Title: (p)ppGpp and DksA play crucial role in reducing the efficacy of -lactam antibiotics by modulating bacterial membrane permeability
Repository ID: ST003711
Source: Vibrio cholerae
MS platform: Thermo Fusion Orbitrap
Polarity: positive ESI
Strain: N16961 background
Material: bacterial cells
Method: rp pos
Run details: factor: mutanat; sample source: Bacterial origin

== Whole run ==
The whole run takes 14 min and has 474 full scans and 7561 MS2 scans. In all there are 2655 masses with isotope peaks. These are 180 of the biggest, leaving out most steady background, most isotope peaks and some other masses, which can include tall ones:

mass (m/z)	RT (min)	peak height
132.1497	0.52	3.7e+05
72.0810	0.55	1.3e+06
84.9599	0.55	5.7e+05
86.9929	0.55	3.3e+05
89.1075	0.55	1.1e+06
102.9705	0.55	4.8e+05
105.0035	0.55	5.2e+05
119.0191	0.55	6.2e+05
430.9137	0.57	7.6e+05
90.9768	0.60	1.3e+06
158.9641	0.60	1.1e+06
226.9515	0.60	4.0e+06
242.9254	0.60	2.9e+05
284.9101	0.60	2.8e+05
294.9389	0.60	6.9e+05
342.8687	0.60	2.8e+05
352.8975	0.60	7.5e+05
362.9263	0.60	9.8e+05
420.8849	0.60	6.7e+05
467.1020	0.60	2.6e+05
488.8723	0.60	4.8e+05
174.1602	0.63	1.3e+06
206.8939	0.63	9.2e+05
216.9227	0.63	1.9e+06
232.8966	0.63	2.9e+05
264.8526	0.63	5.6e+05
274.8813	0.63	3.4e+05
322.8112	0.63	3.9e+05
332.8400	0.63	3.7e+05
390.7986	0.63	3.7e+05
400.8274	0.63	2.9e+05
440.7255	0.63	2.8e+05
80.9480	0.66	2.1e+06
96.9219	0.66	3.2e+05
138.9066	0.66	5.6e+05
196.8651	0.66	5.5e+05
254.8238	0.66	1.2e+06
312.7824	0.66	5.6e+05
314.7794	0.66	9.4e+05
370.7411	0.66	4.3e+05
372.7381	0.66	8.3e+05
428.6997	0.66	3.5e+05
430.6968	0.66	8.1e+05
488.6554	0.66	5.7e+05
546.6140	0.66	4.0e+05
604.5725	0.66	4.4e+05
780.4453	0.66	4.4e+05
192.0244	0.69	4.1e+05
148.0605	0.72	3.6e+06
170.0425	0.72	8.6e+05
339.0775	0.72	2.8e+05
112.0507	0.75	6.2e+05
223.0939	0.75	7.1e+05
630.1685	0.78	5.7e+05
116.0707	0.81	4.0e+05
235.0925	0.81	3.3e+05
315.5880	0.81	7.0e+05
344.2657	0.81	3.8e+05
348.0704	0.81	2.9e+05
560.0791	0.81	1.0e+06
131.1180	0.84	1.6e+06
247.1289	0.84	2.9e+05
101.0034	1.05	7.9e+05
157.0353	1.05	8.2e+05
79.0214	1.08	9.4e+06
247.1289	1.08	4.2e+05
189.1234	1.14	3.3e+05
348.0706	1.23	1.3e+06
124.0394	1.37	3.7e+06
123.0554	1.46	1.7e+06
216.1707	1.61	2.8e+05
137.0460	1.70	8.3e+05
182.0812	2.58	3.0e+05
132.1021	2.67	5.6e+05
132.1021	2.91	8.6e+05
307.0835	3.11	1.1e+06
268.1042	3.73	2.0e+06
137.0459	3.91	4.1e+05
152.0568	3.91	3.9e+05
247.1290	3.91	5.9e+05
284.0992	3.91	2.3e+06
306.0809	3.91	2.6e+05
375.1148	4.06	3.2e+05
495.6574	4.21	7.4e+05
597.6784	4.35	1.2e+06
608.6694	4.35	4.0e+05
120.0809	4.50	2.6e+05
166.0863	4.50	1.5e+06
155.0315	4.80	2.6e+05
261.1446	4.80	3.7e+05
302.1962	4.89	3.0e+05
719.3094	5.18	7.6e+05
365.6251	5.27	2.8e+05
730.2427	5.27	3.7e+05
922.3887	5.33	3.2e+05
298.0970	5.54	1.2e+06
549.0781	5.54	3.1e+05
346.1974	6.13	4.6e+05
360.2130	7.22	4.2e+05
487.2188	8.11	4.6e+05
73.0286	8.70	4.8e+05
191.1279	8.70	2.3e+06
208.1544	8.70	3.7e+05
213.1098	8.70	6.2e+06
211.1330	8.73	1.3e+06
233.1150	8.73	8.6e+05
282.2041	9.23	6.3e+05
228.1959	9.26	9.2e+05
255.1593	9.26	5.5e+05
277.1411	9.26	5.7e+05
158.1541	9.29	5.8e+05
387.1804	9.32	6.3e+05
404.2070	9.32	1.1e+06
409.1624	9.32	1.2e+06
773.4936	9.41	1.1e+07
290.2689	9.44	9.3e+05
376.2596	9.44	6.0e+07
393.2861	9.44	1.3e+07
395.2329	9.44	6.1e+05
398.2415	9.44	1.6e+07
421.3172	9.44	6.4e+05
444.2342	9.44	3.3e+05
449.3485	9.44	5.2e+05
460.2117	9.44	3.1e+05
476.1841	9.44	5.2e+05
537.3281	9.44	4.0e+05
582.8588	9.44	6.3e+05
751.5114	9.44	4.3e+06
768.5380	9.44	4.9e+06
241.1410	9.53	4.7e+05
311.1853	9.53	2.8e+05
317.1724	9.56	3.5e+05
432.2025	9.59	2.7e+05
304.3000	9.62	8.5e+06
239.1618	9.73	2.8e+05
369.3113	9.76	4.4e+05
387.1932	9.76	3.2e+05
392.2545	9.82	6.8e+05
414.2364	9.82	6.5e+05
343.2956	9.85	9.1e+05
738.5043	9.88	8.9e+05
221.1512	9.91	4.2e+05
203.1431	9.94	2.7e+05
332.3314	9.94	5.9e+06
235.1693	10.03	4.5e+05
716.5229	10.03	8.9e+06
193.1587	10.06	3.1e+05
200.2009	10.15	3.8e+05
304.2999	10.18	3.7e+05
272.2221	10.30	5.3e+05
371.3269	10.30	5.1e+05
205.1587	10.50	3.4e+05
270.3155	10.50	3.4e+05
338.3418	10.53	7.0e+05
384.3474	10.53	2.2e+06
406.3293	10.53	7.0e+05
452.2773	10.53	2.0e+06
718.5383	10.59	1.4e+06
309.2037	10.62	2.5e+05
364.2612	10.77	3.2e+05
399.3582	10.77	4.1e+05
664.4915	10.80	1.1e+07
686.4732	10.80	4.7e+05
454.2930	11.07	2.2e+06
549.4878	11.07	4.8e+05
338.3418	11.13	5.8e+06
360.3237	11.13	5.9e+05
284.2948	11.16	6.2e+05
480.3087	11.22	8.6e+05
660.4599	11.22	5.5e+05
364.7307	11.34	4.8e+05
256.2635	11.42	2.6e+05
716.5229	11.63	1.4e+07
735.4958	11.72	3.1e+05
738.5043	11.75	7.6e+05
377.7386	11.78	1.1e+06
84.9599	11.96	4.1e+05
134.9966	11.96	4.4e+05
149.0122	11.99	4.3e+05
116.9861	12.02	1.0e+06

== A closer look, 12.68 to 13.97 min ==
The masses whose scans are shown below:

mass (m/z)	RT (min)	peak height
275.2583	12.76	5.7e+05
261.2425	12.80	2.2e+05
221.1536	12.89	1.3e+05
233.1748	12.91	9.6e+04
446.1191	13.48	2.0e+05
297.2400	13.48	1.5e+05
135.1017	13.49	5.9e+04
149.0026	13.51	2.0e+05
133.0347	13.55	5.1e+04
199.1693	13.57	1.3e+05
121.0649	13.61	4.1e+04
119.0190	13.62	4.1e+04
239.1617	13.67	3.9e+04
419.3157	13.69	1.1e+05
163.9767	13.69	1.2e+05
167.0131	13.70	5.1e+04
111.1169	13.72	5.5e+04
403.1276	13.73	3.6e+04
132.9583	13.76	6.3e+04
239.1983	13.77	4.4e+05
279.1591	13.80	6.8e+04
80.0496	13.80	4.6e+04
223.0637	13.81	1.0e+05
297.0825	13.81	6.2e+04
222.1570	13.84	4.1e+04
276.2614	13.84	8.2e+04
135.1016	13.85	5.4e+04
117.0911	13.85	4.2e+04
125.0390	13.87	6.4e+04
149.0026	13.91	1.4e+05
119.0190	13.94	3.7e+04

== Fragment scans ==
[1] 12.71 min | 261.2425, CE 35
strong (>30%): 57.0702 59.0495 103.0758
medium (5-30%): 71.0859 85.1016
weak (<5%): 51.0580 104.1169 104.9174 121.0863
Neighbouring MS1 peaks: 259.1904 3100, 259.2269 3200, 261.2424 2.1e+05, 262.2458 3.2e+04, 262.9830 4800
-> Likely formula C15H32O3 ([M+H]+, ion C15H33O3+).
Possible structures for C15H32O3 [M+H]+ (probability): 0.45 1-[2-(2-methoxyethoxy)ethoxy]decane, CCCCCCCCCCOCCOCCOC | 0.55 other
Peaks: 57.0702 C4H9+ | 59.0495 C3H7O+ | 71.0859 C5H11+ | 85.1016 C6H13+ | 103.0758 C5H11O2+

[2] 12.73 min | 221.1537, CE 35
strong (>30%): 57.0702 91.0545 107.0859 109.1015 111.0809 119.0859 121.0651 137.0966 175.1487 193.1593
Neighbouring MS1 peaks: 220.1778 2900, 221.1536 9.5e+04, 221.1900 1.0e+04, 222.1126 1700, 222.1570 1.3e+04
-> Composition C14H21O2+; not identified further.
Peaks: 57.0702 C4H9+ | 91.0545 C7H7+ | 107.0859 C8H11+ | 109.1015 C8H13+ | 111.0809 C7H11O+ | 119.0859 C9H11+ | 121.0651 C8H9O+ | 137.0966 C9H13O+ (loss of C5H8O) | 175.1487 C13H19+ (loss of CH2O2) | 193.1593 C13H21O+ (loss of CO)

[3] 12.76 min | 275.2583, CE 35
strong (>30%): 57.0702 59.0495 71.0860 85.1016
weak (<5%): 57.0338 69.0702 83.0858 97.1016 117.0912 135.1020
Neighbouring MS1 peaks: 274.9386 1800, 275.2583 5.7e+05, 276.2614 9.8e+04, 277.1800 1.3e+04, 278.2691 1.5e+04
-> Likely formula C16H34O3 ([M+H]+, ion C16H35O3+).
Possible structures for C16H34O3 [M+H]+ (probability): 0.11 1-(1-decoxypropan-2-yloxy)propan-2-ol, CCCCCCCCCCOCC(C)OCC(C)O | 0.08 CC(C)CCCC(C)CCOCC(C)OCC(C)O (in silico) | 0.81 other
Peaks: 57.0702 C4H9+ | 59.0495 C3H7O+ | 71.0860 C5H11+ | 85.1016 C6H13+

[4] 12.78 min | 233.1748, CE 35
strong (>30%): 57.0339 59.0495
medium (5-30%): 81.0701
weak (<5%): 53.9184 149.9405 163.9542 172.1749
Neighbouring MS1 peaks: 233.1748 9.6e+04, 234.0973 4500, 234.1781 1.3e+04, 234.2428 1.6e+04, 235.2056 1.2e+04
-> Composition C12H25O4+; not identified further.
Possible structures (probability): 0.05 C=CCOCC(C)OCC(C)OCC(C)O as [M+H]+ | 0.05 Tetrapropylene glycol, CC(O)COC(C)COC(C)COC(C)CO as [M+H-H2O]+ | 0.90 other
Peaks: 57.0339 C3H5O+ | 59.0495 C3H7O+ | 81.0701 C6H9+

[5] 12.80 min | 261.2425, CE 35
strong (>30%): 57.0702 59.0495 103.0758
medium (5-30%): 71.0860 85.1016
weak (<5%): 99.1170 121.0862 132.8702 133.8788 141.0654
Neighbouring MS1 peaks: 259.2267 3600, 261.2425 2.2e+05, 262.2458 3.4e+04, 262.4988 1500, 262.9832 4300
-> Likely formula C15H32O3 ([M+H]+, ion C15H33O3+). Class: Organooxygen compounds.
Possible structures for C15H32O3 [M+H]+ (probability): 0.45 1-[2-(2-methoxyethoxy)ethoxy]decane, CCCCCCCCCCOCCOCCOC | 0.55 other
Peaks: 57.0702 C4H9+ | 59.0495 C3H7O+ | 71.0860 C5H11+ | 85.1016 C6H13+ | 103.0758 C5H11O2+

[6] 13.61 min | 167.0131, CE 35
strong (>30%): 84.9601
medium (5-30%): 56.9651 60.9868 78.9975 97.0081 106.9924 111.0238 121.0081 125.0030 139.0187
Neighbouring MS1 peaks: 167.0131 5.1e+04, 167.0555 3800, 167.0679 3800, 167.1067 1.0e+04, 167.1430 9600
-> Likely calcium adduct ion: CaC5H7N2O2+.

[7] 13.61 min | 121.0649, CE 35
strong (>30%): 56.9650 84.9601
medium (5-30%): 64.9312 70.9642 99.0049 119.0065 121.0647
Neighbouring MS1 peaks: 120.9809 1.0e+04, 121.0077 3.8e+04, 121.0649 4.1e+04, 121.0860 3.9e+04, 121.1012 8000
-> Tentative composition C8H9O+. May be an in-source fragment. Much of the strong signal is not assigned to this ion. The spectrum may be mixed.

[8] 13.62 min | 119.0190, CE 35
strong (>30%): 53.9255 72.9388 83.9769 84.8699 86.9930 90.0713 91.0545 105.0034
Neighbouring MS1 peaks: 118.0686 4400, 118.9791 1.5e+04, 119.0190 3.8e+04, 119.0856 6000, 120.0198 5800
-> Likely magnesium adduct ion: MgC2H7O4+. A better scan would help confirm this.

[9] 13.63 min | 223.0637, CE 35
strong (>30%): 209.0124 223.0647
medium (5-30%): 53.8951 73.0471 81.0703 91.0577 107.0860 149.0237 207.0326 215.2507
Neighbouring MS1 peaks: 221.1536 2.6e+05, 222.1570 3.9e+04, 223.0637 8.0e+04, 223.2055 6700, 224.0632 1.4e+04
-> Reads as metal adduct ion.

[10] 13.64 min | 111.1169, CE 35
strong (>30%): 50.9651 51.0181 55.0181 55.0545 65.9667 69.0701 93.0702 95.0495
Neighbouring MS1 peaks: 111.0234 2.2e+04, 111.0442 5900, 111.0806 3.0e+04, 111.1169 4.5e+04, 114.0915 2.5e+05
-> Composition C8H15+; not identified further. The spectrum may be mixed.

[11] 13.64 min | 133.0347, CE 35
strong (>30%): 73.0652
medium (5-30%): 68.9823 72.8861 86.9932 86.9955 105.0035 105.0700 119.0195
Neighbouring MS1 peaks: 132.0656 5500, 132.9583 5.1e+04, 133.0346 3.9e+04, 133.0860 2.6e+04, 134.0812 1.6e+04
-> Likely magnesium adduct ion: MgC3H9O4+. The spectrum may be mixed.

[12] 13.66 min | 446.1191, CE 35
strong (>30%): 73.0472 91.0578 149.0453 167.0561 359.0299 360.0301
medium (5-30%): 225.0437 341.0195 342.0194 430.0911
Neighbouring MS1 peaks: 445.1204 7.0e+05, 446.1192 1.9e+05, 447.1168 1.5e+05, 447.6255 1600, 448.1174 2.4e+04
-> Reads as siloxane background ion.

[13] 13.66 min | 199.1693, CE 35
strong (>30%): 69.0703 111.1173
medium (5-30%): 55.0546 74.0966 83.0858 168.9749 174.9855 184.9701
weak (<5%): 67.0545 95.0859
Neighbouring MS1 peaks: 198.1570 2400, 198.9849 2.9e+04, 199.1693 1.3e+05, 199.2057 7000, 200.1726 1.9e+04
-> Likely formula C12H22O2 ([M+H]+, ion C12H23O2+).
Peaks: 55.0546 C4H7+ | 67.0545 C5H7+ | 69.0703 C5H9+ | 83.0858 C6H11+ | 95.0859 C7H11+ | 111.1173 C8H15+ (loss of C4H8O2)

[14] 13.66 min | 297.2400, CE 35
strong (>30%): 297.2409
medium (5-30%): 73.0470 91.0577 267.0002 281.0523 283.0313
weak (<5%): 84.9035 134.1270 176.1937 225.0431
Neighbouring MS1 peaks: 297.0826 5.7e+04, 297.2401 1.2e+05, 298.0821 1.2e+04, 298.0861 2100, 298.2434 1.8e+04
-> Composition C16H34NaO3+; not identified further. This ion alone may not settle the call.

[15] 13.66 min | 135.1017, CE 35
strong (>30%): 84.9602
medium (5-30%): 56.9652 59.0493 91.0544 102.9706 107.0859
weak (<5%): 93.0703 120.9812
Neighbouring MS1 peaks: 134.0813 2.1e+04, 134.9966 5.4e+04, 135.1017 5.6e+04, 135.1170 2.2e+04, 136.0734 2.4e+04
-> Tentative composition C6H15O3+. Much of the strong signal is not assigned to this ion. The spectrum may be mixed.

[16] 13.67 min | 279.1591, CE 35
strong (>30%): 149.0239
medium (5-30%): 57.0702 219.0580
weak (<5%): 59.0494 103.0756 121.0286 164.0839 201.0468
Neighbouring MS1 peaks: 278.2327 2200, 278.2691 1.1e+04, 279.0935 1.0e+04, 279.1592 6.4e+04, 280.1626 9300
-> [M+H]+ of C16H22O4; probably Dibutyl phthalate, CCCCOC(=O)c1ccccc1C(=O)OCCCC or a near isomer.
Peaks: 57.0702 C4H9+ | 149.0239 C8H5O3+

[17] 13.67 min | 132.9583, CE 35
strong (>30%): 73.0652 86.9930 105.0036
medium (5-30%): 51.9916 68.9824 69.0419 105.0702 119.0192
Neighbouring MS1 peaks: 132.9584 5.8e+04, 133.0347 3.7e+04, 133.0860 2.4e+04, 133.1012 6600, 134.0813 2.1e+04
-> Formula: undetermined. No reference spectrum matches. The spectrum may be mixed.

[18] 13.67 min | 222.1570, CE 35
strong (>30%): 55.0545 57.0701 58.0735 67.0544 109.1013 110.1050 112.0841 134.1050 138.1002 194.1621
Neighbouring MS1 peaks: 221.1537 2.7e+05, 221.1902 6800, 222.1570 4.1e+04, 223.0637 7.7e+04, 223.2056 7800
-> Composition C14H21O2+; not identified further. The selected precursor is its M+1 isotope peak.

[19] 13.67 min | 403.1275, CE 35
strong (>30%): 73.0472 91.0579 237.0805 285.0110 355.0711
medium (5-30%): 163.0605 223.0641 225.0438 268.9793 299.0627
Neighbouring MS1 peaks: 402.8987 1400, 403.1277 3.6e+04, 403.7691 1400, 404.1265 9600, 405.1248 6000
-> Reads as siloxane background ion.

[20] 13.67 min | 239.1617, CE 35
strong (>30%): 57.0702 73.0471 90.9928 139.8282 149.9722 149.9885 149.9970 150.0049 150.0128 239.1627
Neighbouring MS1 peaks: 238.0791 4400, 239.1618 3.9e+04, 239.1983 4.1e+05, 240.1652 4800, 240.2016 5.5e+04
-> Reads as siloxane background ion. A better scan would help confirm this. The spectrum may be mixed.

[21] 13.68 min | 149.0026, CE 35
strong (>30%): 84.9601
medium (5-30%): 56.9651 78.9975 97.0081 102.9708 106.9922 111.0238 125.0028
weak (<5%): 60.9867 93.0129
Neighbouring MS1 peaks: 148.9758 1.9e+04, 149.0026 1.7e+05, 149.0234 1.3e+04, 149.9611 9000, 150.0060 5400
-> Likely calcium adduct ion: CaC5H5N2O+.

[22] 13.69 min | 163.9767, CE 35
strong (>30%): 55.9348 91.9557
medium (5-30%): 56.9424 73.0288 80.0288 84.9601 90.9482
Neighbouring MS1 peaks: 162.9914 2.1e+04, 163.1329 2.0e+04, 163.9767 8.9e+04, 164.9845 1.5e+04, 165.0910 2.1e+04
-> Reads as inorganic or metal-containing ion.

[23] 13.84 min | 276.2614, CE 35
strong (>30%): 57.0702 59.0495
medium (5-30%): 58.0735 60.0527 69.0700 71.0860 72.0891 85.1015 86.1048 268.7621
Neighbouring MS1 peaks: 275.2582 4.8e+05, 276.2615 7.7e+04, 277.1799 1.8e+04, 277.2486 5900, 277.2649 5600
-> Likely formula C16H34O3 ([M+H]+, ion C16H35O3+). The selected precursor is its M+1 isotope peak.

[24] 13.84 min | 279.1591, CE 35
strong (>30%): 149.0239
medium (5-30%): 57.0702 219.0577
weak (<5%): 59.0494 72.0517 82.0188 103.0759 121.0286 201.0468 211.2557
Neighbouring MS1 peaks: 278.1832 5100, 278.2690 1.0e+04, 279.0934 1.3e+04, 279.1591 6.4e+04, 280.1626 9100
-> [M+H]+ of C16H22O4; probably Dibutyl phthalate, CCCCOC(=O)c1ccccc1C(=O)OCCCC or a near isomer.
Peaks: 57.0702 C4H9+ | 121.0286 C7H5O2+ | 149.0239 C8H5O3+

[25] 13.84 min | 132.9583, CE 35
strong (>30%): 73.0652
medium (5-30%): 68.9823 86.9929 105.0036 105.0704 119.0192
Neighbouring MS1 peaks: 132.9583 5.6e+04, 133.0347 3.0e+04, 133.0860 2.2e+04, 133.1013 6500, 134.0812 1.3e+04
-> Formula: undetermined. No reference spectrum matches. The spectrum may be mixed.

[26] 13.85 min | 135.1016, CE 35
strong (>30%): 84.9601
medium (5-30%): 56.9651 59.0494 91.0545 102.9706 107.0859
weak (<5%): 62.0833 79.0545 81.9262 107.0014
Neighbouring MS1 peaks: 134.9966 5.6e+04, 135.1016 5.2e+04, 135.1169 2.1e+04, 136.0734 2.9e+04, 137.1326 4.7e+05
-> Tentative composition C6H15O3+. Much of the strong signal is not assigned to this ion. The spectrum may be mixed.

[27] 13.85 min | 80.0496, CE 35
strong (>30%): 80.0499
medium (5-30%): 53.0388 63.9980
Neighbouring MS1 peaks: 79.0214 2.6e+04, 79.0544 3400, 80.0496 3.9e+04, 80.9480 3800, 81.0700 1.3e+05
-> Tentative composition C5H6N+.

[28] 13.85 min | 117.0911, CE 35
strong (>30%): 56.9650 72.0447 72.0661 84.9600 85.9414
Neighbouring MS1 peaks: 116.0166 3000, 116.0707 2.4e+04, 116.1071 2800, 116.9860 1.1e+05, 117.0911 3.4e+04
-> Likely formula C6H12O2 ([M+H]+, ion C6H13O2+). Much of the strong signal is not assigned to this ion. The spectrum may be mixed.

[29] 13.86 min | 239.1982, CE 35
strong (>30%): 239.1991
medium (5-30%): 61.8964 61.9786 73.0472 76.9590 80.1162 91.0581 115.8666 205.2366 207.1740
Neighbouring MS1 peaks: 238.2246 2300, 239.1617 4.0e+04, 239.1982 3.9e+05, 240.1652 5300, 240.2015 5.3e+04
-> Reads as siloxane background ion. A better scan would help confirm this.

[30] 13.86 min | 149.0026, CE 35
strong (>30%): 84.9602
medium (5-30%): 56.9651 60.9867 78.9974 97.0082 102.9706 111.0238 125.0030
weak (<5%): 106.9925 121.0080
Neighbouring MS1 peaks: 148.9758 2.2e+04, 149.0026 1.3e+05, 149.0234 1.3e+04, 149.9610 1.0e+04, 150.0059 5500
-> Likely calcium adduct ion: CaC5H5N2O+.

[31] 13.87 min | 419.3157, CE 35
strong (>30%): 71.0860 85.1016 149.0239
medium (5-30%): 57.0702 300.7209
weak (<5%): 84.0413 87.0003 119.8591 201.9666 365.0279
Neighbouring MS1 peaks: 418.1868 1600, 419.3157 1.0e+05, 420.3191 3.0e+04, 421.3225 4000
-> Ranked ion formulas (unconfirmed): C26H43O4+ 0.86. If right, neutral C26H42O4, [M+H]+. Under C26H43O4+: fragment formulas: 149.0239 C8H5O3+, 85.1016 C6H13+, 71.0860 C5H11+, 57.0702 C4H9+. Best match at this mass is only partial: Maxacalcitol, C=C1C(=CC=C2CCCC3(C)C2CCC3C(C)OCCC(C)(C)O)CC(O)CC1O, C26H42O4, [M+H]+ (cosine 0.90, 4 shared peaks).

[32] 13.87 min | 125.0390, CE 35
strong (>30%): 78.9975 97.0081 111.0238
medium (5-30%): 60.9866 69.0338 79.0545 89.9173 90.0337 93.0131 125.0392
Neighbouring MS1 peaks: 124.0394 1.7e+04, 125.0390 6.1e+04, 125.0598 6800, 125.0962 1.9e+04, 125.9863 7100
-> Likely aluminium adduct ion: AlC2H10O4+.

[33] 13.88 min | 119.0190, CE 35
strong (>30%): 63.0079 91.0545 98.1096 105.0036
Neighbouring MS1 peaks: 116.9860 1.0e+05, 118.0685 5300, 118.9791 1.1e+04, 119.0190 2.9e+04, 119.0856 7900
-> Likely magnesium adduct ion: MgC2H7O4+. A better scan would help confirm this.

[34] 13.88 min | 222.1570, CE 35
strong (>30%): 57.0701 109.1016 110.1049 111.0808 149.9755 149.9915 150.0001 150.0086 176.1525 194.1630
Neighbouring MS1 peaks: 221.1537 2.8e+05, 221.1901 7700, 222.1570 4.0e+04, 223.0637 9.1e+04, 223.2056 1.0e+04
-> Composition C14H21O2+; not identified further. The selected precursor is its M+1 isotope peak.

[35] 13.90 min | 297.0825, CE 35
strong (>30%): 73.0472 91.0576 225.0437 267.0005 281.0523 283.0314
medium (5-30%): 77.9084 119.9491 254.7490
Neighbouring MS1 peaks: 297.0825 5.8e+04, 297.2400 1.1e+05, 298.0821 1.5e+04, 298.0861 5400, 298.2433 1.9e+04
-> Likely iron adduct ion: FeC10H25O4S+. The spectrum may be mixed.

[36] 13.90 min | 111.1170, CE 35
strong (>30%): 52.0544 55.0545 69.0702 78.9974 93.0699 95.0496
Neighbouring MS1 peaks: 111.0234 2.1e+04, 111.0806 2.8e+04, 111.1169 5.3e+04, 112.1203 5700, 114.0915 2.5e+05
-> Composition C8H15+; not identified further. The spectrum may be mixed.

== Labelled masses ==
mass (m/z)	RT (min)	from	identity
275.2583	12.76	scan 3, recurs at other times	probably C16H34O3 [M+H]+ (perhaps background, or a peak's tail)
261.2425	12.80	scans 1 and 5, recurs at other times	probably C15H32O3 [M+H]+ (perhaps background, or a peak's tail)
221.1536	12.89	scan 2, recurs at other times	C14H21O2+ (perhaps background, or a peak's tail)
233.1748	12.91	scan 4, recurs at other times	C12H25O4+ (perhaps background, or a peak's tail)
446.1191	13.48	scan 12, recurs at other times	probably a siloxane background ion (perhaps background, or a peak's tail)
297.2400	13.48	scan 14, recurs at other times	probably C16H34NaO3+ (perhaps background, or a peak's tail)
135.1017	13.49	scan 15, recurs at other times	tentatively C6H15O3+ (the spectrum may be mixed) (perhaps background, or a peak's tail)
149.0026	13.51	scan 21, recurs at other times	probably a calcium adduct ion (perhaps background, or a peak's tail)
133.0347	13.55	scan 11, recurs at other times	probably a magnesium adduct ion (perhaps background, or a peak's tail)
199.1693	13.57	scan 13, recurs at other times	probably C12H22O2 [M+H]+ (perhaps background, or a peak's tail)
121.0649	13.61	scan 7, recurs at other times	tentatively C8H9O+ (the spectrum may be mixed) (perhaps background, or a peak's tail)
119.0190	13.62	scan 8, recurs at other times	probably a magnesium adduct ion (perhaps background, or a peak's tail)
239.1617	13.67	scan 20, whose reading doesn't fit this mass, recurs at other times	not assigned (perhaps background, or a peak's tail)
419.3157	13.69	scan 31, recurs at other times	not assigned (perhaps background, or a peak's tail)
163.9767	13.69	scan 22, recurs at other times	probably an inorganic or metal-containing ion (perhaps background, or a peak's tail)
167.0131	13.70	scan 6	probably a calcium adduct ion
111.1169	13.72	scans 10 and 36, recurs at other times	probably C8H15+ (the spectrum may be mixed) (perhaps background, or a peak's tail)
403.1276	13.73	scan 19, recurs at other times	probably a siloxane background ion (perhaps background, or a peak's tail)
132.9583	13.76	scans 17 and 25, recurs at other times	not assigned (perhaps background, or a peak's tail)
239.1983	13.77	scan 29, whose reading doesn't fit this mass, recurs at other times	not assigned (perhaps background, or a peak's tail)
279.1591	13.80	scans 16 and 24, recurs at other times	likely Dibutyl phthalate or an isomer, C16H22O4 [M+H]+, usually a lab contaminant (perhaps background, or a peak's tail)
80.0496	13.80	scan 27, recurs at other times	tentatively C5H6N+ (perhaps background, or a peak's tail)
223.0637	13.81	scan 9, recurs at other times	probably a metal adduct ion (perhaps background, or a peak's tail)
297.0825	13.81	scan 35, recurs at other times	probably an iron adduct ion (perhaps background, or a peak's tail)
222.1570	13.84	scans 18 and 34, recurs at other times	perhaps an isotope peak of C14H21O2+ (perhaps background, or a peak's tail)
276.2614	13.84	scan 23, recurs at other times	perhaps an isotope peak of C16H35O3+ (perhaps background, or a peak's tail)
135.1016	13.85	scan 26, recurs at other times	tentatively C6H15O3+ (the spectrum may be mixed) (perhaps background, or a peak's tail)
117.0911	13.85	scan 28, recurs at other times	probably C6H12O2 [M+H]+ (the spectrum may be mixed) (perhaps background, or a peak's tail)
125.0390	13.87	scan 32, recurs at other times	probably an aluminium adduct ion (perhaps background, or a peak's tail)
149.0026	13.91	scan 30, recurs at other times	probably a calcium adduct ion (perhaps background, or a peak's tail)
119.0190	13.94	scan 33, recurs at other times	probably a magnesium adduct ion (perhaps background, or a peak's tail)